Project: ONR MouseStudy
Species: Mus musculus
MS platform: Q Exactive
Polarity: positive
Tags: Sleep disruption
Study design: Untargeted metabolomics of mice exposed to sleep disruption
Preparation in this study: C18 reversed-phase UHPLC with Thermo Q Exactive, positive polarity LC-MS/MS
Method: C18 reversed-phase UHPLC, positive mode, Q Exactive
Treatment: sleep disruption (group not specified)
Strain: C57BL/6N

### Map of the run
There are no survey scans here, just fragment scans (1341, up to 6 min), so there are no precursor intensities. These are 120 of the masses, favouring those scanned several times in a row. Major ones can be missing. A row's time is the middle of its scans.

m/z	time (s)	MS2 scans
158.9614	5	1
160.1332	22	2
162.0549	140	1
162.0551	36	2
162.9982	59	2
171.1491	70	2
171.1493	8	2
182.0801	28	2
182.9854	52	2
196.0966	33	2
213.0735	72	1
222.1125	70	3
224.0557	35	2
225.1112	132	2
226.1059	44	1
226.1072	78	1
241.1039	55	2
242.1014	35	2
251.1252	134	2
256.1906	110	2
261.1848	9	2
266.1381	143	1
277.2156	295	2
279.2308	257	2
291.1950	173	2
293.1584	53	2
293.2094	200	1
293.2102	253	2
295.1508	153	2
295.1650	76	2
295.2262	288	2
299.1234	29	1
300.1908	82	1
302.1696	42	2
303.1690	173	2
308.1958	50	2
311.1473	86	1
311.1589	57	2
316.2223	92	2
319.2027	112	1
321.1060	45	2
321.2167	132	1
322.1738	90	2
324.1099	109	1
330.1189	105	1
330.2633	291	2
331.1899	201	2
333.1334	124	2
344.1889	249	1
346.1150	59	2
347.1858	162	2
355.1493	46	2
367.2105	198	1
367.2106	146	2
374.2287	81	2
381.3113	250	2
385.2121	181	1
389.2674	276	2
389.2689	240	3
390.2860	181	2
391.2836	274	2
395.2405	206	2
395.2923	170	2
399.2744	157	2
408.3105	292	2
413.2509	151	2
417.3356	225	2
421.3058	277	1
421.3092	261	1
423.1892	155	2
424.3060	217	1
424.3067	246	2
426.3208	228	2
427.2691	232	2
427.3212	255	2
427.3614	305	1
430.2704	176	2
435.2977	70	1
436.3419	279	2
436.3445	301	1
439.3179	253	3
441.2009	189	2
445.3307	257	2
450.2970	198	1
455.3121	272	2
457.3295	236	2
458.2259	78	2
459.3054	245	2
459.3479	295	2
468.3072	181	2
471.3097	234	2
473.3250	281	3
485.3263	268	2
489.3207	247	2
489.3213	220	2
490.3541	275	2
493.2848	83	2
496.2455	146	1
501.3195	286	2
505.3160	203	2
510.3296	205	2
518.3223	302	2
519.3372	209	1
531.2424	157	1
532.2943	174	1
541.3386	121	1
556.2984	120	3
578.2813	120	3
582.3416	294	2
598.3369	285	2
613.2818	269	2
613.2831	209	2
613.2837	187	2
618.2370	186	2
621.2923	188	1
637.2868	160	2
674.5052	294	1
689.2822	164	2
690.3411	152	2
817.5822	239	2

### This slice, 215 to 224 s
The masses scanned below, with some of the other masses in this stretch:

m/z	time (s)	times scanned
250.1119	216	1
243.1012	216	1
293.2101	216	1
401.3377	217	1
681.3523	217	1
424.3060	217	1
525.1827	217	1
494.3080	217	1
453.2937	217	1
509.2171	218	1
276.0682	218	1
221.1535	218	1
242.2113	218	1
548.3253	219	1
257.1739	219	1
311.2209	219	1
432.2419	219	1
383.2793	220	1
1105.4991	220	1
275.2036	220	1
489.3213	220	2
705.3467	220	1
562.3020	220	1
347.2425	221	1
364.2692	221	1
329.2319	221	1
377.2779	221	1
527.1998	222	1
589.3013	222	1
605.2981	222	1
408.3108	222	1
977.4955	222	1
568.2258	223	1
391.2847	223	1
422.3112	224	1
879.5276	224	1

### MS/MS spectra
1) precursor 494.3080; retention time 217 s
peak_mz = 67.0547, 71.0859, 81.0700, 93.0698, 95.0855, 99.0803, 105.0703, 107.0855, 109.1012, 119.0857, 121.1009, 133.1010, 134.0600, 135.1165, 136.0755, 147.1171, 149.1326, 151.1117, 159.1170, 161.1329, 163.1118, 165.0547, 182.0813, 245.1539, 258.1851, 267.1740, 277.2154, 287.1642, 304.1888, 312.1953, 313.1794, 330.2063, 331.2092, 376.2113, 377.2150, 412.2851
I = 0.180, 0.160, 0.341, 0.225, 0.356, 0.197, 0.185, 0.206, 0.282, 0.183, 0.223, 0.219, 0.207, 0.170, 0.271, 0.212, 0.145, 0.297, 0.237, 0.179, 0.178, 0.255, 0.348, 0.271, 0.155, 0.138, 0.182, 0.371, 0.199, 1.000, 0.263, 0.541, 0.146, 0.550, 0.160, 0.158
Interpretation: C27H44NO7+; most likely C27H43NO7 as [M+H]+. No structure assigned. (p = 0.70).
Fragment ions:
  412.2851 C26H38NO3+
  376.2113 C21H30NO5+ loss of C6H14O2
  330.2063 C20H28NO3+ loss of C7H16O4
  312.1953 C17H28O5+•
  287.1642 C18H23O3+
  277.2154 C18H29O2+
  267.1740 C19H23O+
  258.1851 C17H24NO+
  245.1539 C16H21O2+
  182.0813 C9H12NO3+
  165.0547 C9H9O3+
  163.1118 C11H15O+
  161.1329 C12H17+
  159.1170 C12H15+
  151.1117 C10H15O+
  149.1326 C11H17+
  147.1171 C11H15+
  136.0755 C8H10NO+
  135.1165 C10H15+
  134.0600 C8H8NO+
  133.1010 C10H13+
  119.0857 C9H11+
  109.1012 C8H13+
  107.0855 C8H11+
  105.0703 C8H9+
  99.0803 C6H11O+
  95.0855 C7H11+
  93.0698 C7H9+
  81.0700 C6H9+
  71.0859 C5H11+
  67.0547 C5H7+

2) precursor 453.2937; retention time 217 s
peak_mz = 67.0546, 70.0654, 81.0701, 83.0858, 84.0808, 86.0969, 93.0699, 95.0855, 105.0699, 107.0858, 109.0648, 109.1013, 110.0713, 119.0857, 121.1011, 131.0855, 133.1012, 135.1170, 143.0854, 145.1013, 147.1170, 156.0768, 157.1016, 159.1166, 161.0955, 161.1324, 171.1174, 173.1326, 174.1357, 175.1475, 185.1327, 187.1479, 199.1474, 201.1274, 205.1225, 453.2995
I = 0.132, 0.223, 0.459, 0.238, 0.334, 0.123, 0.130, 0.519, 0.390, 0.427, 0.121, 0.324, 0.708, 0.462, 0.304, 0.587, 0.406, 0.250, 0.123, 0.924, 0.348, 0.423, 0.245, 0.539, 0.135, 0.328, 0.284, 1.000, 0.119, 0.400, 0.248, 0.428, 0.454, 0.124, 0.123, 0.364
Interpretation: Ion formula probably C24H41N2O6+. Another ion of the same compound would help confirm this. (p = 0.60).
Fragment ions:
  453.2995 C24H41N2O6+ (precursor)
  205.1225 C13H17O2+
  201.1274 C14H17O+
  199.1474 C15H19+
  187.1479 C14H19+
  185.1327 C14H17+
  175.1475 C13H19+
  173.1326 C13H17+
  171.1174 C13H15+
  161.1324 C12H17+
  161.0955 C11H13O+
  159.1166 C12H15+
  157.1016 C12H13+
  147.1170 C11H15+
  145.1013 C11H13+
  143.0854 C11H11+
  135.1170 C10H15+
  133.1012 C10H13+
  131.0855 C10H11+
  119.0857 C9H11+
  109.1013 C8H13+
  109.0648 C7H9O+
  107.0858 C8H11+
  105.0699 C8H9+
  95.0855 C7H11+
  93.0699 C7H9+
  86.0969 C5H12N+
  84.0808 C5H10N+
  83.0858 C6H11+
  81.0701 C6H9+
  70.0654 C4H8N+
  67.0546 C5H7+

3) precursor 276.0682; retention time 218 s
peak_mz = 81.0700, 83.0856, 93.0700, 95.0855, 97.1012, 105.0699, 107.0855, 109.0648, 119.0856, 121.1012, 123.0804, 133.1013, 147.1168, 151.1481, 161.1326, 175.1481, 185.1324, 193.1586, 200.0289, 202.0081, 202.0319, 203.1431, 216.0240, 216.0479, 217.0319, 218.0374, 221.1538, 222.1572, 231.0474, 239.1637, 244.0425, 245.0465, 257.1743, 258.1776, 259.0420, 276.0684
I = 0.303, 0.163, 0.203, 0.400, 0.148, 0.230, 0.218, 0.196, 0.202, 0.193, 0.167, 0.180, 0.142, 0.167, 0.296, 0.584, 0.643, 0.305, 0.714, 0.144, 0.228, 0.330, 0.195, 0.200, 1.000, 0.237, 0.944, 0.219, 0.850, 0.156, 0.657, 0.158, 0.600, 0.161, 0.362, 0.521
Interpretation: Ion formula probably C14H14NO3S+. A better scan would help confirm this.

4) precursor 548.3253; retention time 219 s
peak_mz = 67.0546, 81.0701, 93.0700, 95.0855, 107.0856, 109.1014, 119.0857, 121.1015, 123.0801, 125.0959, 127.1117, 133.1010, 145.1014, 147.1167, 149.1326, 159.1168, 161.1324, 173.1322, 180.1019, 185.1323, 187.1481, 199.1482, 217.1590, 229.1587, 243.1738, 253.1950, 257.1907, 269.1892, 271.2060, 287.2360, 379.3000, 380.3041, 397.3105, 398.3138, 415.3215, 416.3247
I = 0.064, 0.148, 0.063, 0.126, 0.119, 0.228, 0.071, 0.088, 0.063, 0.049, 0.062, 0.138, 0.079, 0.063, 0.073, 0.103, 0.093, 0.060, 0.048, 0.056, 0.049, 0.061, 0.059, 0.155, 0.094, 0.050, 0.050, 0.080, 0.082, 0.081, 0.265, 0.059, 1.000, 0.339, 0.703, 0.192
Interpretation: C27H50NO8S+; most likely C27H46O8S as [M+NH4]+. No structure assigned.

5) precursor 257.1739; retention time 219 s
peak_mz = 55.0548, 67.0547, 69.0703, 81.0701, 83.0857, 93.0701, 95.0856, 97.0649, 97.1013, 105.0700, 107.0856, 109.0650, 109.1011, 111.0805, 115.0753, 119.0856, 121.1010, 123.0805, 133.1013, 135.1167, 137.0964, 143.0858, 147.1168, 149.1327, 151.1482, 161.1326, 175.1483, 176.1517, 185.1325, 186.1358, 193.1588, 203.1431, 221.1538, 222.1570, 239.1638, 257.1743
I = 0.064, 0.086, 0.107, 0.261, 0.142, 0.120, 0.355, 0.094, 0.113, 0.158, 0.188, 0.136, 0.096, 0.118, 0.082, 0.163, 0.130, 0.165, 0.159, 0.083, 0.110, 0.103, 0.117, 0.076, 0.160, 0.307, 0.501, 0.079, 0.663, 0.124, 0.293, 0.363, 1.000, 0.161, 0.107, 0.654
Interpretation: The ion is C14H25O4+. (p = 1.00). Class: Fatty Acyls.
Fragment ions:
  257.1743 C14H25O4+ (precursor)
  239.1638 C14H23O3+ loss of H2O
  221.1538 C14H21O2+ loss of 2 H2O
  203.1431 C14H19O+ loss of 3 H2O
  193.1588 C13H21O+ loss of CH2O2 + H2O
  185.1325 C14H17+
  175.1483 C13H19+
  161.1326 C12H17+
  151.1482 C11H19+ loss of C3H6O4
  149.1327 C11H17+ loss of C3H8O4
  147.1168 C11H15+
  143.0858 C11H11+
  137.0964 C9H13O+ loss of C5H12O3
  135.1167 C10H15+ loss of C4H10O4
  133.1013 C10H13+
  123.0805 C8H11O+ loss of C6H14O3
  119.0856 C9H11+
  115.0753 C6H11O2+ loss of C8H14O2
  111.0805 C7H11O+ loss of C7H14O3
  109.1011 C8H13+ loss of C6H12O4
  109.0650 C7H9O+ loss of C7H16O3
  107.0856 C8H11+ loss of C6H14O4
  105.0700 C8H9+
  97.1013 C7H13+ loss of C7H12O4
  97.0649 C6H9O+ loss of C8H16O3
  95.0856 C7H11+ loss of C7H14O4
  93.0701 C7H9+ loss of C7H16O4
  83.0857 C6H11+ loss of C8H14O4
  81.0701 C6H9+ loss of C8H16O4
  69.0703 C5H9+ loss of C9H16O4
  67.0547 C5H7+ loss of C9H18O4
  55.0548 C4H7+

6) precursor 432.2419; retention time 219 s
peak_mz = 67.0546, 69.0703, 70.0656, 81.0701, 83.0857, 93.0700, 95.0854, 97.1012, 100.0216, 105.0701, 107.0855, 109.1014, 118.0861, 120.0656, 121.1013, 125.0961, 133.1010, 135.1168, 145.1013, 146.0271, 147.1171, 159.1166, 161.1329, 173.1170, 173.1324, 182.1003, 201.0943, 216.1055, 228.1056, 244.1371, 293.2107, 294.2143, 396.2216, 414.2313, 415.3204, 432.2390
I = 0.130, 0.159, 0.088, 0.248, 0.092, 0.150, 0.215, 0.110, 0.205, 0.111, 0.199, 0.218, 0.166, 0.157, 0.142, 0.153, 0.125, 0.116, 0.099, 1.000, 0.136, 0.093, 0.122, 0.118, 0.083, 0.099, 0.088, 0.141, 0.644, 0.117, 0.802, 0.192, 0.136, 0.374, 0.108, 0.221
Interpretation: C21H38NO6S+; most likely C21H37NO6S as [M+H]+. No structure assigned. A better scan would help confirm this. (p = 0.73).
Fragment ions:
  432.2390 C21H38NO6S+ (precursor)
  414.2313 C21H36NO5S+ loss of H2O
  396.2216 C21H34NO4S+ loss of 2 H2O
  293.2107 C18H29O3+ loss of C3H9NO3S
  244.1371 C12H22NO2S+ loss of C9H16O4
  228.1056 C11H18NO2S+
  216.1055 C10H18NO2S+
  201.0943 C10H17O2S+
  182.1003 C10H16NS+
  173.1324 C13H17+
  173.1170 C9H17O3+
  161.1329 C12H17+
  159.1166 C12H15+
  147.1171 C11H15+
  146.0271 C5H8NO2S+
  145.1013 C11H13+
  135.1168 C10H15+
  133.1010 C10H13+
  125.0961 C8H13O+
  120.0656 C4H10NO3+
  118.0861 C5H12NO2+
  109.1014 C8H13+
  107.0855 C8H11+
  105.0701 C8H9+
  100.0216 C4H6NS+
  97.1012 C7H13+
  95.0854 C7H11+
  93.0700 C7H9+
  83.0857 C6H11+
  81.0701 C6H9+
  70.0656 C4H8N+
  69.0703 C5H9+
  67.0546 C5H7+

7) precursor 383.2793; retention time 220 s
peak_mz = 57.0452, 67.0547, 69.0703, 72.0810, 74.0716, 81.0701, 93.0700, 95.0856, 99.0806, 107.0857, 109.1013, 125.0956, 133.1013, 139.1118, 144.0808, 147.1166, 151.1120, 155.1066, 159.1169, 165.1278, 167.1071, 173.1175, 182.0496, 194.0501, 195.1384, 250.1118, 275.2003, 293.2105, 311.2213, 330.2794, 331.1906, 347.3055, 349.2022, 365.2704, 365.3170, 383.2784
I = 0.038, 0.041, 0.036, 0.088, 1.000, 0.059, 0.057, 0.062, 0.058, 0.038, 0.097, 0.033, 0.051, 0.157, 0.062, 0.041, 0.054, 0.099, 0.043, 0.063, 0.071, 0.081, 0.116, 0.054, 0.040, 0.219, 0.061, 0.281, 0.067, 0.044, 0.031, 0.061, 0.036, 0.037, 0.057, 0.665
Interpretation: Ion formula probably C22H39O5+. A better scan would help confirm this. (p = 0.79).
Fragment ions:
  383.2784 C22H39O5+ (precursor)
  311.2213 C18H31O4+ loss of C4H8O
  293.2105 C18H29O3+ loss of C4H10O2
  195.1384 C12H19O2+ loss of C10H20O3
  173.1175 C9H17O3+
  167.1071 C10H15O2+
  165.1278 C11H17O+
  159.1169 C12H15+
  155.1066 C9H15O2+
  151.1120 C10H15O+
  147.1166 C11H15+
  139.1118 C9H15O+
  133.1013 C10H13+
  109.1013 C8H13+
  99.0806 C6H11O+
  95.0856 C7H11+
  93.0700 C7H9+
  81.0701 C6H9+
  67.0547 C5H7+

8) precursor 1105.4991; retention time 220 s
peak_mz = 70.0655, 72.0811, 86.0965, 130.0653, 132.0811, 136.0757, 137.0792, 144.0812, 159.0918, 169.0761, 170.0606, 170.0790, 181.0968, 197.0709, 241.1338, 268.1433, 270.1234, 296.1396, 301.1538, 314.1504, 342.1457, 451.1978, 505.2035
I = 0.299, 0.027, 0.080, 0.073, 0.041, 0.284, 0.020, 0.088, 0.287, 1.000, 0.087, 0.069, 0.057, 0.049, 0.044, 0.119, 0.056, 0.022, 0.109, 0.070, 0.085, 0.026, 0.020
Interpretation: Small ions: 144.0812 C10H10N+, 130.0653 C9H8N+, 86.0965 C5H12N+, 70.0655 C4H8N+. Possible markers: 70.0655 (proline immonium).

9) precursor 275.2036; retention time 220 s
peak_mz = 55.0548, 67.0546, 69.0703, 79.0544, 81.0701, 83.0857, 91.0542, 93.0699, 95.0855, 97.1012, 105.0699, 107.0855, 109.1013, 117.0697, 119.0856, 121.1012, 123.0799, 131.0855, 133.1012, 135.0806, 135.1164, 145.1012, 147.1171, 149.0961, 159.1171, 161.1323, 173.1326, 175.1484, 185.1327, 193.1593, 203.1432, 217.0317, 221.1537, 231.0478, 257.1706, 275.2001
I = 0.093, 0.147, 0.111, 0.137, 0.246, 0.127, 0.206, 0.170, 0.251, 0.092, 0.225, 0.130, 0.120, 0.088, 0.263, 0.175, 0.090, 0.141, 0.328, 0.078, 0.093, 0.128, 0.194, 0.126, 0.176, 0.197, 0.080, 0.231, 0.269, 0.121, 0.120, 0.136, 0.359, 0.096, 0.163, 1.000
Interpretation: Small ions: 97.1012 C7H13+, 83.0857 C6H11+, 69.0703 C5H9+, 67.0546 C5H7+, 55.0548 C4H7+.

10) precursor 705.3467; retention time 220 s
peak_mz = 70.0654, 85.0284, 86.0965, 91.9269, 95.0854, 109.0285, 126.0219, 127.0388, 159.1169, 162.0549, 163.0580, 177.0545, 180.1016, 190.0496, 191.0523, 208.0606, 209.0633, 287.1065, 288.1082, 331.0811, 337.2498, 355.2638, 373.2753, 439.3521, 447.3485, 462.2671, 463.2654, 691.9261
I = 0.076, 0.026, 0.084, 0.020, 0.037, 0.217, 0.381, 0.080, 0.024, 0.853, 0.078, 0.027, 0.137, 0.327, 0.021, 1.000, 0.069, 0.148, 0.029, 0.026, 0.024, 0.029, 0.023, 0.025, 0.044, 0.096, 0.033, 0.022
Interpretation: Small ions: 86.0965 C5H12N+, 70.0654 C4H8N+.

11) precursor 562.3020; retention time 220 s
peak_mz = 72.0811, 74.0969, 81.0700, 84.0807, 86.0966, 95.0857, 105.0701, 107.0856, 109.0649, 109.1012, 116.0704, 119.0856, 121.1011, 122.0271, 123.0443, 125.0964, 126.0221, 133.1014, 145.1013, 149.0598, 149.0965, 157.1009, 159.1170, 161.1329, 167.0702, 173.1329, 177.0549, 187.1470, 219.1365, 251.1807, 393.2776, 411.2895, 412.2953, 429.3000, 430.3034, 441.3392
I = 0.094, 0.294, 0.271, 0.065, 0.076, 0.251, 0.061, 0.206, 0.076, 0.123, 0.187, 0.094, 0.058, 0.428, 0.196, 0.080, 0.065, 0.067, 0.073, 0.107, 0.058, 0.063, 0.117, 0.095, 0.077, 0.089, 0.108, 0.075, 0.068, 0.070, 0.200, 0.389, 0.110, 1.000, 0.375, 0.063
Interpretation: Ion formula probably C27H48NO9S+. (p = 0.85). Class: Steroids and steroid derivatives. A better scan would help confirm this.
Fragment ions:
  251.1807 C19H23+
  219.1365 C14H19O2+
  187.1470 C14H19+
  177.0549 C10H9O3+
  173.1329 C13H17+
  167.0702 C9H11O3+
  161.1329 C12H17+
  159.1170 C12H15+
  157.1009 C12H13+
  149.0965 C10H13O+
  149.0598 C9H9O2+
  145.1013 C11H13+
  133.1014 C10H13+
  125.0964 C8H13O+
  123.0443 C7H7O2+
  119.0856 C9H11+
  109.1012 C8H13+
  109.0649 C7H9O+
  107.0856 C8H11+
  105.0701 C8H9+
  95.0857 C7H11+
  81.0700 C6H9+

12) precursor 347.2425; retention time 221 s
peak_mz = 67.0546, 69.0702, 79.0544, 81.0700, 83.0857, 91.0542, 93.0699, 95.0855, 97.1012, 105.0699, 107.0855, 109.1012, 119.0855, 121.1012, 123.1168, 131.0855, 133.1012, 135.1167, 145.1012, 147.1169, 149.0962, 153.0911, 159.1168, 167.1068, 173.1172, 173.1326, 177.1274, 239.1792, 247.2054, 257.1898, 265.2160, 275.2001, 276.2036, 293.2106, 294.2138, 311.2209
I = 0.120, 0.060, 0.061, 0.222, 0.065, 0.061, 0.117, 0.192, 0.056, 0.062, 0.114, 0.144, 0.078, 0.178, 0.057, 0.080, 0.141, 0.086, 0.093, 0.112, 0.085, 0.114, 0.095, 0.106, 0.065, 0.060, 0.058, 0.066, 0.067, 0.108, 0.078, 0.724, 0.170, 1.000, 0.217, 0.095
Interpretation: C18H35O6+; most likely C18H34O6 as [M+H]+. No structure assigned. (p = 1.00). Class: Fatty Acyls.
Fragment ions:
  311.2209 C18H31O4+ loss of 2 H2O
  293.2106 C18H29O3+ loss of 3 H2O
  275.2001 C18H27O2+
  265.2160 C17H29O2+
  257.1898 C18H25O+
  247.2054 C17H27O+
  177.1274 C12H17O+
  173.1326 C13H17+
  173.1172 C9H17O3+ loss of C9H18O3
  167.1068 C10H15O2+
  159.1168 C12H15+
  153.0911 C9H13O2+
  149.0962 C10H13O+
  147.1169 C11H15+
  145.1012 C11H13+
  135.1167 C10H15+
  133.1012 C10H13+
  131.0855 C10H11+
  123.1168 C9H15+
  119.0855 C9H11+
  109.1012 C8H13+
  107.0855 C8H11+
  105.0699 C8H9+
  97.1012 C7H13+
  95.0855 C7H11+
  93.0699 C7H9+
  91.0542 C7H7+
  83.0857 C6H11+
  81.0700 C6H9+
  79.0544 C6H7+
  69.0702 C5H9+
  67.0546 C5H7+

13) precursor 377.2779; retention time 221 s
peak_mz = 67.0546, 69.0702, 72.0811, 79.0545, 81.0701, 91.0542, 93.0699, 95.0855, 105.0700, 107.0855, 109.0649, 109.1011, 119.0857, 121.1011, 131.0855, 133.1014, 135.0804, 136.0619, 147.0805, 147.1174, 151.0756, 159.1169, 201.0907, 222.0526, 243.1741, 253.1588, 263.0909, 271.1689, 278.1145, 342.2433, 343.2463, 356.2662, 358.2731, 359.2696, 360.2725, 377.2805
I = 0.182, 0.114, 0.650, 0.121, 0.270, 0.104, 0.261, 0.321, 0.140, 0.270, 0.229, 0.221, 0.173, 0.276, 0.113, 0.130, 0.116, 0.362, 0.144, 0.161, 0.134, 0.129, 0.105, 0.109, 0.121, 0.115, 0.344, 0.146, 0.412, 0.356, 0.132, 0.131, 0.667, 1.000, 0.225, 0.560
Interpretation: C22H37N2O3+; most likely C22H36N2O3 as [M+H]+. No structure assigned. A better scan would help confirm this. (p = 0.85).
Fragment ions:
  377.2805 C22H37N2O3+ (precursor)
  359.2696 C22H35N2O2+ loss of H2O
  342.2433 C22H32NO2+ loss of H2O + NH3
  243.1741 C17H23O+ loss of C5H14N2O2
  201.0907 C13H13O2+
  159.1169 C12H15+
  151.0756 C9H11O2+
  147.1174 C11H15+
  147.0805 C10H11O+
  135.0804 C9H11O+
  133.1014 C10H13+
  131.0855 C10H11+
  119.0857 C9H11+
  109.1011 C8H13+
  109.0649 C7H9O+
  107.0855 C8H11+
  105.0700 C8H9+
  95.0855 C7H11+
  93.0699 C7H9+
  91.0542 C7H7+
  81.0701 C6H9+
  79.0545 C6H7+
  72.0811 C4H10N+
  69.0702 C5H9+
  67.0546 C5H7+

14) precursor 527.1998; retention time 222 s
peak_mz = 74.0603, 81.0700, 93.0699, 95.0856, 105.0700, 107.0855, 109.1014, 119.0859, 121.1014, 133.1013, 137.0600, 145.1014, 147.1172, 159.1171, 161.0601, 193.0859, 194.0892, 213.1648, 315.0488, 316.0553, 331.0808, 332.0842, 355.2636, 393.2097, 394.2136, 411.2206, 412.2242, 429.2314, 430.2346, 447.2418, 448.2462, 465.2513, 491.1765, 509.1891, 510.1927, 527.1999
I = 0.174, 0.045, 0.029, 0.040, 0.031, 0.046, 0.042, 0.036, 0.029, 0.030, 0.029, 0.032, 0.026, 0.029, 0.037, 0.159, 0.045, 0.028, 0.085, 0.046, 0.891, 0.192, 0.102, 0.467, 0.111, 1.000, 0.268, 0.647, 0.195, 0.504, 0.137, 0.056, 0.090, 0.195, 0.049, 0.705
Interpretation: Tentative formulas, best first: C23H35N4O6S2+, score 0.08. Losses from the precursor: H2O to 509.1891, SO3 to 447.2418. Small ions: 74.0603 C3H8NO+.

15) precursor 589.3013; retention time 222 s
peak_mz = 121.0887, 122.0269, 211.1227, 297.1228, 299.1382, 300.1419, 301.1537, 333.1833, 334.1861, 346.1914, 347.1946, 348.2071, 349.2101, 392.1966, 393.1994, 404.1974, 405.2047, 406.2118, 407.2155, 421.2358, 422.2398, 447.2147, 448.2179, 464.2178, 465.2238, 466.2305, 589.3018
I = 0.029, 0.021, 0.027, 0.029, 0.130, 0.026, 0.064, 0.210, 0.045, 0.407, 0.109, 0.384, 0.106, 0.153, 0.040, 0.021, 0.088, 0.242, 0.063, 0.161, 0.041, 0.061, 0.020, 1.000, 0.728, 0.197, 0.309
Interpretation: C33H41N4O6+; most likely C33H40N4O6 as [M+H]+. No structure assigned. (p = 0.83). Class: Tetrapyrroles and derivatives.
Chance of each structure for C33H40N4O6 [M+H]+:
  CC=C1C(=CC2=NC(=Cc3[nH]c(CC4NC(=O)C(CC)=C4C)c(C)c3CCC(=O)O)C(CCC(=O)O)=C2C)NC(=O)C1C (in silico) (0.10)
  other (0.90)
Fragment ions:
  589.3018 C33H41N4O6+ (precursor)
  466.2305 C26H32N3O5+ loss of C7H9NO
  465.2238 C26H31N3O5+•
  464.2178 C26H30N3O5+ loss of C7H11NO
  447.2147 C28H31O5+ loss of C5H10N4O
  406.2118 C24H28N3O3+ loss of C9H13NO3
  392.1966 C23H26N3O3+ loss of C10H15NO3
  348.2071 C22H26N3O+
  346.1914 C22H24N3O+
  301.1537 C17H21N2O3+
  299.1382 C17H19N2O3+

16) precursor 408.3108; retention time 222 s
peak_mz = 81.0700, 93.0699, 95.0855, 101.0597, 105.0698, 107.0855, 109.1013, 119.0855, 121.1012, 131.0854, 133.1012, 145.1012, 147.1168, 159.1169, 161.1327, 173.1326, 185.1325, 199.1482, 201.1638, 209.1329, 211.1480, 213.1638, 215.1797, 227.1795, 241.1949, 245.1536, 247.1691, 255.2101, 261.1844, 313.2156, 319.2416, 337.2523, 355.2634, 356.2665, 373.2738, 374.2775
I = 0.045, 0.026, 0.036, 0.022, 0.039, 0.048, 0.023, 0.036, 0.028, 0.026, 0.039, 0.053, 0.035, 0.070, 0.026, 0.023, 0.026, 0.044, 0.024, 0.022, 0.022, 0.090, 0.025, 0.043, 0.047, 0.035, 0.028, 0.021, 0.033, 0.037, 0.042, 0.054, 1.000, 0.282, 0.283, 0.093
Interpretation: [M+NH4]+ of C24H38O4; a weak lead is 7alpha-hydroxy-3-oxo-5beta-cholan-24-oate, CC(CCC(=O)O)C1CCC2C3C(O)CC4CC(=O)CCC4(C)C3CCC12C or something close to it. (p = 0.69). Class: Steroids and steroid derivatives.
Fragment ions:
  373.2738 C24H37O3+ loss of H2O + NH3
  355.2634 C24H35O2+ loss of 2 H2O + NH3
  337.2523 C24H33O+
  319.2416 C24H31+
  213.1638 C16H21+
  199.1482 C15H19+
  159.1169 C12H15+
  145.1012 C11H13+
  107.0855 C8H11+
  81.0700 C6H9+

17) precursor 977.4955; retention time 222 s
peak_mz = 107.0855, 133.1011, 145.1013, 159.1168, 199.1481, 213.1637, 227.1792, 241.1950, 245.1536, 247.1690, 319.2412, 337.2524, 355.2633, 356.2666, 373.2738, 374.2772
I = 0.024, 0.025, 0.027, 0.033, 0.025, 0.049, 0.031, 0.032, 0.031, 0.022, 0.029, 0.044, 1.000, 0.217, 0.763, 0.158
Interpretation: The ion is C48H81O16S2+. (p = 1.00). Class: Steroids and steroid derivatives.
Chance of each structure for C24H40O8S [2M+H]+:
  Cholic acid 3-sulfate, CC(CCC(=O)O)C1CCC2C3C(O)CC4CC(OS(=O)(=O)O)CCC4(C)C3CC(O)C12C (0.13)
  other (0.87)
Fragment ions:
  373.2738 C24H37O3+
  355.2633 C24H35O2+
  337.2524 C24H33O+
  213.1637 C16H21+

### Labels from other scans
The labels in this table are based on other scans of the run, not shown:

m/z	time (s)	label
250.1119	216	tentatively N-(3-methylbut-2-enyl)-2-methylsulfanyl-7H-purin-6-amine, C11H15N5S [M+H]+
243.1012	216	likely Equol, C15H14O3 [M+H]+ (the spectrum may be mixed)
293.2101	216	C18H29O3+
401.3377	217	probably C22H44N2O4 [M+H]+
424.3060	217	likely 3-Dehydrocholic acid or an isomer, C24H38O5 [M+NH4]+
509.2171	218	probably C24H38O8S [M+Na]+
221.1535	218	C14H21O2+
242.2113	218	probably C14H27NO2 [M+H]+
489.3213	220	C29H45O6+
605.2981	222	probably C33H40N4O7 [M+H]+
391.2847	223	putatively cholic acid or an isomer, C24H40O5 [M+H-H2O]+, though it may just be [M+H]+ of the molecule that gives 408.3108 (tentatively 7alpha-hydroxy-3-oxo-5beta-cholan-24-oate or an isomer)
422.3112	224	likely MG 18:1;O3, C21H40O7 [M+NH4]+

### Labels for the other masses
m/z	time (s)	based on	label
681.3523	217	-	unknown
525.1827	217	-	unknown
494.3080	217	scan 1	probably C27H43NO7 [M+H]+
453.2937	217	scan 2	tentatively C24H41N2O6+
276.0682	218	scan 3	tentatively C14H14NO3S+
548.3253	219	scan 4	probably C27H46O8S [M+NH4]+
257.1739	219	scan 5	C14H25O4+
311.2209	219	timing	probably [M+H-2H2O]+ of the molecule that gives 347.2425 (C18H34O6)
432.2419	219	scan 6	probably C21H37NO6S [M+H]+
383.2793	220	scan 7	tentatively C22H39O5+
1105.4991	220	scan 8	unknown
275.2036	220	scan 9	unknown
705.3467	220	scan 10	unknown
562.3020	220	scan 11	tentatively C27H48NO9S+
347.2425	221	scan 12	probably C18H34O6 [M+H]+
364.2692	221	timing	probably [M+NH4]+ of the molecule that gives 347.2425 (C18H34O6)
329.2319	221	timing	probably [M+H-H2O]+ of the molecule that gives 347.2425 (C18H34O6)
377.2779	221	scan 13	probably C22H36N2O3 [M+H]+
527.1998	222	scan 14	unknown
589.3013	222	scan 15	probably C33H40N4O6 [M+H]+
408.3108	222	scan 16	tentatively 7alpha-hydroxy-3-oxo-5beta-cholan-24-oate or an isomer, C24H38O4 [M+NH4]+
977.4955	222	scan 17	C48H81O16S2+
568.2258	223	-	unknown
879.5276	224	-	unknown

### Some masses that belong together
- At 221 s, 4 masses probably come from one molecule, C18H34O6: 347.2425 [M+H]+, 364.2692 [M+NH4]+, 329.2319 [M+H-H2O]+ and 311.2209 [M+H-2H2O]+.